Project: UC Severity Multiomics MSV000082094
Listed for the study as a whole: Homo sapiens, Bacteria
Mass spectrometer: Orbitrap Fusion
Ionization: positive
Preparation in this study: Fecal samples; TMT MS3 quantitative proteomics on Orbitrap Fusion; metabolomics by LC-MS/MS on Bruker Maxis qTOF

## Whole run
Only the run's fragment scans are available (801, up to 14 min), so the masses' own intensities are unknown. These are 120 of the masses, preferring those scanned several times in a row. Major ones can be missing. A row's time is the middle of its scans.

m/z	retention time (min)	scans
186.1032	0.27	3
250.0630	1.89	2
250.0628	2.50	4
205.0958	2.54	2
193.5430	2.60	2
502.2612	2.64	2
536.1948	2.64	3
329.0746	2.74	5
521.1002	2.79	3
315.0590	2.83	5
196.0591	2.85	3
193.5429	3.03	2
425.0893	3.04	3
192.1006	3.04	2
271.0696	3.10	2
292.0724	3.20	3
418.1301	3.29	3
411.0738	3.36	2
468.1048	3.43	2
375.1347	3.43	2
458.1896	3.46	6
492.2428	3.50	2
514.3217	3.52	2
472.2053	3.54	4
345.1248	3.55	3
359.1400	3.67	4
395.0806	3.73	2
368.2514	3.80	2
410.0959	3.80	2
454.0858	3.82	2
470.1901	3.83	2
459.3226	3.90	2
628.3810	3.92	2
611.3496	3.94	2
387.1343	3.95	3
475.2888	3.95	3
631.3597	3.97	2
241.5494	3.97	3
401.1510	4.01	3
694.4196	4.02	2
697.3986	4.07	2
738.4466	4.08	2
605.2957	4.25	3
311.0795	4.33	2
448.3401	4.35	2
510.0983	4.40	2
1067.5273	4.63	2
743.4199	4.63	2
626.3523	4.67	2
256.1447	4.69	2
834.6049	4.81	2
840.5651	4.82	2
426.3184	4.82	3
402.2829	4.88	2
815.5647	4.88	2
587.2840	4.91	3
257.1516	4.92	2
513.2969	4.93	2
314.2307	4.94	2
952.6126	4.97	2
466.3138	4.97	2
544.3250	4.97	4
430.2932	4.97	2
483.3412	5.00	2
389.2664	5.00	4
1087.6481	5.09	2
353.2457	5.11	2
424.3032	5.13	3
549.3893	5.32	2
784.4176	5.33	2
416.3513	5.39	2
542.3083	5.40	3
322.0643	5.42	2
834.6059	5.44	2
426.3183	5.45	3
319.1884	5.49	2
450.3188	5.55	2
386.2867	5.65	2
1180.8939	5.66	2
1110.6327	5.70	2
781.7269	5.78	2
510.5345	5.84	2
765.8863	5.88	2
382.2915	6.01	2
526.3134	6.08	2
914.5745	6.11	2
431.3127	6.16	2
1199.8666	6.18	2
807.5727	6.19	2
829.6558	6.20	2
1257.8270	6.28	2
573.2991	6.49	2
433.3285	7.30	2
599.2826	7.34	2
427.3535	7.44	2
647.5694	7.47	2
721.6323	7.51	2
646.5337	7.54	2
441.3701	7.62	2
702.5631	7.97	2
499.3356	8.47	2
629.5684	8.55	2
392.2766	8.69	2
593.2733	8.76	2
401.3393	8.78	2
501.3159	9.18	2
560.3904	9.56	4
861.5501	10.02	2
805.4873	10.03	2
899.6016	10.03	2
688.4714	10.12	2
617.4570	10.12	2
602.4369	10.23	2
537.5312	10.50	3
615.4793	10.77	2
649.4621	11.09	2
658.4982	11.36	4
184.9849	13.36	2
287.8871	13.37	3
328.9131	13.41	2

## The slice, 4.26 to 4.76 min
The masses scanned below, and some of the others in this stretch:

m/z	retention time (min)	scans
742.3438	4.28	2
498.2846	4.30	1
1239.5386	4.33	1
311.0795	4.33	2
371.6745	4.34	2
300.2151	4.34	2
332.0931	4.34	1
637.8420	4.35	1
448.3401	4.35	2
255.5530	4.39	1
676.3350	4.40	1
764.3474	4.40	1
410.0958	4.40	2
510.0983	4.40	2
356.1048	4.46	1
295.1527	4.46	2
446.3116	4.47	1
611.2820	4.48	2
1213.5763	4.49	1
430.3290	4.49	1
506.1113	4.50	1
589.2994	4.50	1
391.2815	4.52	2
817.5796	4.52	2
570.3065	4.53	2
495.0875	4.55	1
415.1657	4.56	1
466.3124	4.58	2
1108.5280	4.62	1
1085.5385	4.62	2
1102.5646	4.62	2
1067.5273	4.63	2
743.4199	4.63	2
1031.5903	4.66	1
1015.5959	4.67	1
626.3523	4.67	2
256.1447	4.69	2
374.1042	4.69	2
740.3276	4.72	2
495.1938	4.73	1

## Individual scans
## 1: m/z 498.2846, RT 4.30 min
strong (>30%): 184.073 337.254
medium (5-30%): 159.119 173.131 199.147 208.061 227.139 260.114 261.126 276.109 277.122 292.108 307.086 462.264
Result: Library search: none. Formula: undetermined. Mass differences fit 2 H2O to 462.264.

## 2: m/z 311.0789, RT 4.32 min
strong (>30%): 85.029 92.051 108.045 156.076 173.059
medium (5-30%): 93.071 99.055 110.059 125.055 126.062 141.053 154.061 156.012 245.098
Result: [M+H]+ of C12H14N4O4S, probably Sulfadimethoxine, COc1cc(NS(=O)(=O)c2ccc(N)cc2)nc(OC)n1. Class: Benzene and substituted derivatives. This scan alone may not settle the call.
Peak formulas, by exact mass:
  m/z 85.029 C4H5O2+
  m/z 99.055 C4H7N2O+
  m/z 108.045 C6H6NO+
  m/z 110.059 C6H8NO+
  m/z 125.055 C2H9N2O4+
  m/z 154.061 C6H8N3O2+ (piece *Nc1cc(OC)nc(OC)n1)
  m/z 156.012 C6H6NO2S+ (piece *S(=O)(=O)c1ccc(N)cc1)
  m/z 156.076 C6H10N3O2+ (piece *Nc1cc(OC)nc(OC)n1)
Chance of each structure for C12H14N4O4S [M+H]+:
  Sulfadimethoxine, COc1cc(NS(=O)(=O)c2ccc(N)cc2)nc(OC)n1, p=0.73
  sulphamoprine, COc1cc(OC)nc(NS(=O)(=O)c2ccc(N)cc2)n1, p=0.13
  none of these, p=0.14

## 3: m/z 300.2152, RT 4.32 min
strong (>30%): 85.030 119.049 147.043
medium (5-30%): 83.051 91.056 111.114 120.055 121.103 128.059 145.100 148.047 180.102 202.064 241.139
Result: Composition C16H30NO4+; not identified further. This scan alone may not settle the call.
Peak formulas, by exact mass:
  m/z 119.049 C8H7O+
  m/z 145.100 C11H13+
  m/z 147.043 C9H7O2+

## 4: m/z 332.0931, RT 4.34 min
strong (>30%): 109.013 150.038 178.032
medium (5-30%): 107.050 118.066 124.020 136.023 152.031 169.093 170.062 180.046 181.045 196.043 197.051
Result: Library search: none. Formula: undetermined.

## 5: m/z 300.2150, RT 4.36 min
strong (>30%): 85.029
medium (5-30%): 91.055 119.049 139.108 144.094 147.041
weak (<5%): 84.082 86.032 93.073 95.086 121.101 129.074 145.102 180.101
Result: Composition C16H30NO4+; not identified further.
Peak formulas, by exact mass:
  m/z 85.029 C4H5O2+
  m/z 91.055 C7H7+
  m/z 95.086 C7H11+
  m/z 119.049 C8H7O+
  m/z 121.101 C9H13+

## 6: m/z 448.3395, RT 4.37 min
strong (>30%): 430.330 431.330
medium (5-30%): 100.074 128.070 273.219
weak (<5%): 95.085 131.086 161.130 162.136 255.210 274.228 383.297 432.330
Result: Composition C27H46NO4+; not identified further.
Peak formulas, by exact mass:
  m/z 128.070 C6H10NO2+
  m/z 255.210 C19H27+
  m/z 273.219 C19H29O+
  m/z 430.330 C27H44NO3+ loss of H2O

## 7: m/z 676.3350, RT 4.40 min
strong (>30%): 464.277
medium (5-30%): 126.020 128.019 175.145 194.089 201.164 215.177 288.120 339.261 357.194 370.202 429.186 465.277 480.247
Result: Best ion formula, uncertain: C32H54NO12S+.
Peak formulas, by exact mass:
  m/z 128.019 CH6NO6+
  m/z 201.164 C15H21+
  m/z 215.177 C16H23+
  m/z 288.120 C16H18NO4+
  m/z 357.194 C15H33O7S+
  m/z 465.277 C30H41O2S+
Chance of each structure for C32H53NO12S [M+H]+:
  CC(CCC(=O)NCCS(=O)(=O)O)C1CCC2C3CCC4CC(OC5OC(C(=O)O)C(O)C(O)C5O)CCC4(C)C3CC(O)C12C, p=0.17
  CC(CCC(=O)NCCS(=O)(=O)O)C1CCC2C3C(O)CC4CC(OC5OC(C(=O)O)C(O)C(O)C5O)CCC4(C)C3CCC12C (in silico), p=0.06
  CC(CCC(=O)NCCS(=O)(=O)O)C1CCC2C3CC(O)C4CC(OC5OC(C(=O)O)C(O)C(O)C5O)CCC4(C)C3CCC12C, p=0.03
  none of these, p=0.74

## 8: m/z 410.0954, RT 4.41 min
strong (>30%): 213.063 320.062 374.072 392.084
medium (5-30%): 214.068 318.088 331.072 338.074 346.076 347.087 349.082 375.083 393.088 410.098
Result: Ion C20H16N3O7+, likely [M+H]+ of C20H15N3O7; structure open.
Peak formulas, by exact mass:
  m/z 213.063 C12H9N2O2+
  m/z 318.088 C18H12N3O3+ loss of C2H4O4
  m/z 331.072 C19H11N2O4+ loss of CH5NO3
  m/z 338.074 C17H12N3O5+ loss of C3H4O2
  m/z 349.082 C19H13N2O5+ loss of CH3NO2
  m/z 392.084 C20H14N3O6+ loss of H2O
  m/z 410.098 C20H16N3O7+ (precursor)

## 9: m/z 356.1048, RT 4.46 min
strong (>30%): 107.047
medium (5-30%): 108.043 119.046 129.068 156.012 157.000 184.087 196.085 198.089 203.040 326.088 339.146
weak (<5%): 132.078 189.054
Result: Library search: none. Candidate ion formulas, none certain: C12H19N3NaO8+, score 0.23.

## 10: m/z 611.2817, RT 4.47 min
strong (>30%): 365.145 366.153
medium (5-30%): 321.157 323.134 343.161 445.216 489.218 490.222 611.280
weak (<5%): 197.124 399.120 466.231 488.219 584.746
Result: Ion C33H40N4NaO6+, likely [M+Na]+ of C33H40N4O6; structure open. Another ion of the same compound would help confirm this.
Peak formulas, by exact mass:
  m/z 489.218 C32H29N2O3+
  m/z 611.280 C33H40N4NaO6+ (precursor)

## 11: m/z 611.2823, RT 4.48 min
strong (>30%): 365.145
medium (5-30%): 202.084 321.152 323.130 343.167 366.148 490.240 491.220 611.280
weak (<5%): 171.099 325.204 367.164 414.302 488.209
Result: Ion C33H40N4NaO6+, likely [M+Na]+ of C33H40N4O6; structure open. Another ion of the same compound would help confirm this.

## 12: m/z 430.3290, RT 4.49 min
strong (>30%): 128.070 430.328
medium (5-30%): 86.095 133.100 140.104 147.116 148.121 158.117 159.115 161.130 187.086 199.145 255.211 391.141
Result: Best ion formula, uncertain: C27H44NO3+.
Peak formulas, by exact mass:
  m/z 86.095 C5H12N+
  m/z 128.070 C6H10NO2+
  m/z 133.100 C10H13+
  m/z 147.116 C11H15+
  m/z 158.117 C8H16NO2+
  m/z 159.115 C12H15+
  m/z 255.211 C19H27+
  m/z 430.328 C27H44NO3+ (precursor)

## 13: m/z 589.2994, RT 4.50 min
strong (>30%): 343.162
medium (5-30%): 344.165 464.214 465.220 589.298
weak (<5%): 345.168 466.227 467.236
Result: Comes out with scan 10, and the two masses fit one molecule, C33H40N4O6, as [M+Na]+ there and [M+H]+ here. Tentatively C=CC1=C(C)C(CC2=NC(=Cc3[nH]c(CC4NC(=O)C(C)=C4CC)c(C)c3CCC(=O)O)C(CCC(=O)O)=C2C)NC1=O (C33H40N4O6, [M+H]+).
Peak formulas, by exact mass:
  m/z 464.214 C26H30N3O5+
  m/z 589.298 C33H41N4O6+ (precursor)
Chance of each structure for C33H40N4O6 [M+H]+:
  C=CC1=C(C)C(CC2=NC(=Cc3[nH]c(CC4NC(=O)C(C)=C4CC)c(C)c3CCC(=O)O)C(CCC(=O)O)=C2C)NC1=O, p=0.55
  none of these, p=0.45

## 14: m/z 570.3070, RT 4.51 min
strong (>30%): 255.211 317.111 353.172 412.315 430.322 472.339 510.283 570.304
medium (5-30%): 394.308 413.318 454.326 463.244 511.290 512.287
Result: Ion C29H48NO8S+, likely [M+H]+ of C29H47NO8S; structure open.
Peak formulas, by exact mass:
  m/z 255.211 C19H27+
  m/z 394.308 C27H40NO+
  m/z 472.339 C29H46NO4+ loss of H2O4S
  m/z 510.283 C27H44NO6S+ loss of C2H4O2
  m/z 570.304 C29H48NO8S+ (precursor)

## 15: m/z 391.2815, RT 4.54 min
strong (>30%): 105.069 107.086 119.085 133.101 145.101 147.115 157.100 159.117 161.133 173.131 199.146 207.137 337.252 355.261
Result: Composition C24H39O4+; not identified further. Class: Steroids and steroid derivatives.
Peak formulas, by exact mass:
  m/z 105.069 C8H9+
  m/z 107.086 C8H11+
  m/z 119.085 C9H11+
  m/z 133.101 C10H13+
  m/z 145.101 C11H13+
  m/z 147.115 C11H15+
  m/z 157.100 C12H13+
  m/z 159.117 C12H15+
  m/z 161.133 C12H17+
  m/z 173.131 C13H17+
  m/z 199.146 C15H19+
  m/z 207.137 C13H19O2+
  m/z 337.252 C24H33O+ loss of 3 H2O
  m/z 355.261 C24H35O2+ loss of 2 H2O

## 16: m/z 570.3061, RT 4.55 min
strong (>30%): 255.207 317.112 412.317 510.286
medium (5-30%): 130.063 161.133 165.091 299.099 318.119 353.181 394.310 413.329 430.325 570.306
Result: Ion C29H48NO8S+, likely [M+H]+ of C29H47NO8S; structure open. This scan alone may not settle the call.
Peak formulas, by exact mass:
  m/z 161.133 C12H17+
  m/z 165.091 C10H13O2+
  m/z 255.207 C19H27+
  m/z 412.317 C27H42NO2+
  m/z 510.286 C27H44NO6S+ loss of C2H4O2
  m/z 570.306 C29H48NO8S+ (precursor)

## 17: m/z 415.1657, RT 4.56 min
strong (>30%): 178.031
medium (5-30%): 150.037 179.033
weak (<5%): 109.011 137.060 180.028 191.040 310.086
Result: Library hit: Diltiazem; C22H26N2O4S; [M+H]+; O=C(C)OC1C(=O)N(CCN(C)C)c2ccccc2SC1c1ccc(OC)cc1.
Peak formulas, by exact mass:
  m/z 109.011 C6H5S+
  m/z 137.060 C8H9O2+
  m/z 150.037 C8H8NS+
  m/z 178.031 C9H8NOS+
  m/z 180.028 C8H6NO4+
  m/z 310.086 C18H16NO2S+

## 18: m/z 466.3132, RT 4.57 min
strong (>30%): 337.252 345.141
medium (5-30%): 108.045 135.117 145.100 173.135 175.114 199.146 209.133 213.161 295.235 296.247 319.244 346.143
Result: Best ion formula, uncertain: C26H44NO6+.

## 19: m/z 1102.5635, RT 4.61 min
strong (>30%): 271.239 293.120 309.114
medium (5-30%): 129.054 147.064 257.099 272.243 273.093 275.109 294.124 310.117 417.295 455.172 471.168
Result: Formula C50H84O25, ion [M+NH4]+. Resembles Capsianoside ii (C=CC(C)(CCC=C(C)CCC=C(C)CCC=C(C)COC1OC(C)C(O)C(OC2OC(COC3OC(C)C(O)C(O)C3O)C(O)C(O)C2O)C1O)OC1OC(CO)C(O)C(O)C1OC1OC(CO)C(O)C(O)C1O) but not peak for peak; possibly an isomer.
Peak formulas, by exact mass:
  m/z 129.054 C6H9O3+
  m/z 147.064 C6H11O4+
  m/z 257.099 C12H17O6+
  m/z 271.239 C20H31+
  m/z 273.093 C12H17O7+
  m/z 275.109 C12H19O7+
  m/z 293.120 C12H21O8+
  m/z 309.114 C12H21O9+

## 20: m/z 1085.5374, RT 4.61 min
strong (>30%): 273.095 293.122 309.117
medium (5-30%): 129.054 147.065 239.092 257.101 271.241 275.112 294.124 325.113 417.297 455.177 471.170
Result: Appears at about the same time as scan 19, and together they fit one molecule, C50H84O25, as [M+NH4]+ there and [M+H]+ here. Level 3: C50H84O25 | [M+H]+ | Capsianoside ii or isomer | C=CC(C)(CCC=C(C)CCC=C(C)CCC=C(C)COC1OC(C)C(O)C(OC2OC(COC3OC(C)C(O)C(O)C3O)C(O)C(O)C2O)C1O)OC1OC(CO)C(O)C(O)C1OC1OC(CO)C(O)C(O)C1O.
Peak formulas, by exact mass:
  m/z 129.054 C6H9O3+
  m/z 147.065 C6H11O4+
  m/z 239.092 C12H15O5+
  m/z 257.101 C12H17O6+
  m/z 271.241 C20H31+
  m/z 273.095 C12H17O7+
  m/z 275.112 C12H19O7+
  m/z 293.122 C12H21O8+
  m/z 309.117 C12H21O9+
  m/z 325.113 C12H21O10+
  m/z 417.297 C26H41O4+

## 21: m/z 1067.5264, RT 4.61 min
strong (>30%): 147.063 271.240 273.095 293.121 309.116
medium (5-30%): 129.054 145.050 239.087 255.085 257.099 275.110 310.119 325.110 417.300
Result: Elutes with scan 19, and together they fit one molecule, C50H84O25, as [M+NH4]+ there and [M+H-H2O]+ here. [M+H-H2O]+ of C50H84O25; probably Capsianoside ii, C=CC(C)(CCC=C(C)CCC=C(C)CCC=C(C)COC1OC(C)C(O)C(OC2OC(COC3OC(C)C(O)C(O)C3O)C(O)C(O)C2O)C1O)OC1OC(CO)C(O)C(O)C1OC1OC(CO)C(O)C(O)C1O or a near isomer. Class: Prenol lipids.
Peak formulas, by exact mass:
  m/z 129.054 C6H9O3+
  m/z 145.050 C6H9O4+
  m/z 147.063 C6H11O4+
  m/z 255.085 C12H15O6+
  m/z 257.099 C12H17O6+
  m/z 271.240 C20H31+
  m/z 273.095 C12H17O7+
  m/z 275.110 C12H19O7+
  m/z 293.121 C12H21O8+
  m/z 309.116 C12H21O9+
  m/z 325.110 C12H21O10+
  m/z 417.300 C26H41O4+

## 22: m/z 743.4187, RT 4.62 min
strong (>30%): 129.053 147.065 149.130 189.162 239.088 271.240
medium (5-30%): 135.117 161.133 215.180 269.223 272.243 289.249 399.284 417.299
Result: Ion C38H63O14+, likely [M+H]+ of C38H62O14; structure open.
Peak formulas, by exact mass:
  m/z 129.053 C6H9O3+
  m/z 135.117 C10H15+
  m/z 147.065 C6H11O4+
  m/z 149.130 C11H17+
  m/z 189.162 C14H21+
  m/z 215.180 C16H23+
  m/z 271.240 C20H31+
  m/z 289.249 C20H33O+
  m/z 399.284 C26H39O3+
  m/z 417.299 C26H41O4+

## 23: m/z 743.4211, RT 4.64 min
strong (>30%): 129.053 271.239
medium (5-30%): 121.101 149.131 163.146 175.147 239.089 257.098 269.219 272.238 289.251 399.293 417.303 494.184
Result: Ion C38H63O14+, likely [M+H]+ of C38H62O14; structure open.
Peak formulas, by exact mass:
  m/z 121.101 C9H13+
  m/z 129.053 C6H9O3+
  m/z 149.131 C11H17+
  m/z 163.146 C12H19+
  m/z 175.147 C13H19+
  m/z 239.089 C12H15O5+
  m/z 271.239 C20H31+
  m/z 289.251 C20H33O+

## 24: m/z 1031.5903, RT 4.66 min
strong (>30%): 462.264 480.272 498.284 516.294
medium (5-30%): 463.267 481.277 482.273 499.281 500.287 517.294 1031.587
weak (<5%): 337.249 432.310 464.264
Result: Composition C52H91N2O14S2+; not identified further.

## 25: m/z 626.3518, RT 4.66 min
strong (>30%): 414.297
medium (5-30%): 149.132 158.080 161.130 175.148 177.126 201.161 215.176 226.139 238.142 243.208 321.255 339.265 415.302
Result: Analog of 23-carboxy-7-hydroxy-24-norcholan-3-yl b-D-glucopyranosiduronic acid (CC(CCC(=O)O)C1CCC2C3C(O)CC4CC(OC5OC(C(=O)O)C(O)C(O)C5O)CCC4(C)C3CCC12C); mass difference +57.0215, +C2H3NO. Ion C32H52NO11+, neutral C32H51NO11. Treat the relationship as a lead only.
Peak formulas, by exact mass:
  m/z 149.132 C11H17+
  m/z 161.130 C12H17+
  m/z 175.148 C13H19+
  m/z 177.126 C12H17O+
  m/z 238.142 C13H20NO3+
  m/z 243.208 C18H27+
  m/z 321.255 C24H33+
  m/z 339.265 C24H35O+
  m/z 414.297 C26H40NO3+

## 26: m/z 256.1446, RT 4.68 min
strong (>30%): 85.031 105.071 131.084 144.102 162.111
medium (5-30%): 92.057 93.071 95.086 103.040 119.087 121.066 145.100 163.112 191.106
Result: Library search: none. Formula: undetermined. By mass alone: 145.100 C11H13+, 95.086 C7H11+, 93.071 C7H9+.

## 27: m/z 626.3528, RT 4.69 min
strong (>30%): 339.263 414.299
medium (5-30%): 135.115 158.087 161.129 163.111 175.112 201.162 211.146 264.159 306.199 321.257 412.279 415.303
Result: Ion C32H52NO11+, likely [M+H]+ of C32H51NO11; structure open. Class: Steroids and steroid derivatives.
Peak formulas, by exact mass:
  m/z 135.115 C10H15+
  m/z 163.111 C11H15O+
  m/z 175.112 C12H15O+
  m/z 201.162 C15H21+
  m/z 211.146 C16H19+
  m/z 264.159 C15H22NO3+
  m/z 321.257 C24H33+
  m/z 414.299 C26H40NO3+
Chance of each structure for C32H51NO11 [M+H]+:
  Glycochenodeoxycholic acid 3-glucuronide, CC(CCC(=O)NCC(=O)O)C1CCC2C3C(O)CC4CC(OC5OC(C(=O)O)C(O)C(O)C5O)CCC4(C)C3CCC12C, p=0.15
  CC(CCC(=O)NCC(=O)O)C1CCC2C3CCC4CC(OC5OC(C(=O)O)C(O)C(O)C5O)CCC4(C)C3CC(O)C12C (in silico), p=0.11
  none of these, p=0.74

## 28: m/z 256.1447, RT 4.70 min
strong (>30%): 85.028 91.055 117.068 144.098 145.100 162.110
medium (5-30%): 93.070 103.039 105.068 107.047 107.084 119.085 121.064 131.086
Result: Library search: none. Formula: undetermined. By mass alone: 145.100 C11H13+, 131.086 C10H11+, 93.070 C7H9+, 91.055 C7H7+. Possible markers: 91.055 (benzyl or tropylium).

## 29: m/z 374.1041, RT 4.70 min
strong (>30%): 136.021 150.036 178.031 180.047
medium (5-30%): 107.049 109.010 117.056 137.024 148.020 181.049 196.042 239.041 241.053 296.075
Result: Ion C19H20NO5S+, likely [M+H]+ of C19H19NO5S; structure open.
Peak formulas, by exact mass:
  m/z 107.049 C7H7O+
  m/z 109.010 C6H5S+
  m/z 136.021 C7H6NS+
  m/z 148.020 C8H6NS+
  m/z 150.036 C8H8NS+
  m/z 178.031 C9H8NOS+
  m/z 180.047 C9H10NOS+
  m/z 196.042 C9H10NO2S+
  m/z 241.053 C11H13O4S+
Chance of each structure for C19H19NO5S [M+H]+:
  CC(=O)OC1C(=O)N(CCO)c2ccccc2SC1c1ccc(O)cc1 (in silico), p=0.17
  none of these, p=0.83

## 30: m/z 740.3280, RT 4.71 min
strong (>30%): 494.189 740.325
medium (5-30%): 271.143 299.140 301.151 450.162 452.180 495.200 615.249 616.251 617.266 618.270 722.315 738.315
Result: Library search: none. Candidate ion formulas, none certain: C45H46N3O7+, score 0.14. Mass differences fit H2O to 722.315.

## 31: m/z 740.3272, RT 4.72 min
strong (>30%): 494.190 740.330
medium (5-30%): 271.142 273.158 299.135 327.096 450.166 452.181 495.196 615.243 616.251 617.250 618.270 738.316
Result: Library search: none. Candidate ion formulas, none certain: C45H46N3O7+, score 0.10.

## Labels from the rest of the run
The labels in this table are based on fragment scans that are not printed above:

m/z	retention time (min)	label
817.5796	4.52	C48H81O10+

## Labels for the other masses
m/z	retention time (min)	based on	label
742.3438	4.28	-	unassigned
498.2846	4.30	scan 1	unassigned
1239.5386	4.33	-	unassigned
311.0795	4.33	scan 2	likely Sulfadimethoxine, C12H14N4O4S [M+H]+, often an added standard
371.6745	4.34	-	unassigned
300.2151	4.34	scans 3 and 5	probably C16H30NO4+
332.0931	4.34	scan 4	unassigned
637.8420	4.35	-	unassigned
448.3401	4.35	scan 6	C27H46NO4+
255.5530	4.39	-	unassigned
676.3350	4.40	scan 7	tentatively C32H54NO12S+
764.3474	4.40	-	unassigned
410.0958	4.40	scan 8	probably C20H15N3O7 [M+H]+
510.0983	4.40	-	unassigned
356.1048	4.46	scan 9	unassigned
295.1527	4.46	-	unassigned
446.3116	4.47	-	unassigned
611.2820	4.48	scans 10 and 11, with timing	probably [M+Na]+ of the molecule that gives 589.2994 (C33H40N4O6)
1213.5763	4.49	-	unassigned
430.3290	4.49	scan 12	tentatively C27H44NO3+
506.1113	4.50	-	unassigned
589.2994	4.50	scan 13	tentatively C=CC1=C(C)C(CC2=NC(=Cc3[nH]c(CC4NC(=O)C(C)=C4CC)c(C)c3CCC(=O)O)C(CCC(=O)O)=C2C)NC1=O, C33H40N4O6 [M+H]+
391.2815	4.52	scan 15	C24H39O4+
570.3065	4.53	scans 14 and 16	probably C29H47NO8S [M+H]+
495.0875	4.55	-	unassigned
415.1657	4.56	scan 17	putatively Diltiazem, C22H26N2O4S [M+H]+
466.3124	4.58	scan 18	tentatively C26H44NO6+
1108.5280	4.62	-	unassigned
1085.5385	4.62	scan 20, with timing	probably [M+H]+ of the molecule that gives 1067.5273 (likely Capsianoside ii or an isomer)
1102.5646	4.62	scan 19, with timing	probably [M+NH4]+ of the molecule that gives 1067.5273 (likely Capsianoside ii or an isomer)
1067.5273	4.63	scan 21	likely Capsianoside ii or an isomer, C50H84O25 [M+H-H2O]+
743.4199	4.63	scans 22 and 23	probably C38H62O14 [M+H]+
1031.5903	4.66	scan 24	C52H91N2O14S2+
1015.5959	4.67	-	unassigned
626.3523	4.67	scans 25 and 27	probably C32H51NO11 [M+H]+
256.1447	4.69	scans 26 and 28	unassigned
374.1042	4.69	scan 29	probably C19H19NO5S [M+H]+
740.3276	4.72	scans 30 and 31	unassigned
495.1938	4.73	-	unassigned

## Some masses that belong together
- At 4.50 min, 2 masses probably come from one molecule, tentatively C=CC1=C(C)C(CC2=NC(=Cc3[nH]c(CC4NC(=O)C(C)=C4CC)c(C)c3CCC(=O)O)C(CCC(=O)O)=C2C)NC1=O (C33H40N4O6): 589.2994 [M+H]+ and 611.2820 [M+Na]+.
- At 4.63 min, 3 masses probably come from one molecule, likely Capsianoside ii or an isomer (C50H84O25): 1067.5273 [M+H-H2O]+, 1085.5385 [M+H]+ and 1102.5646 [M+NH4]+.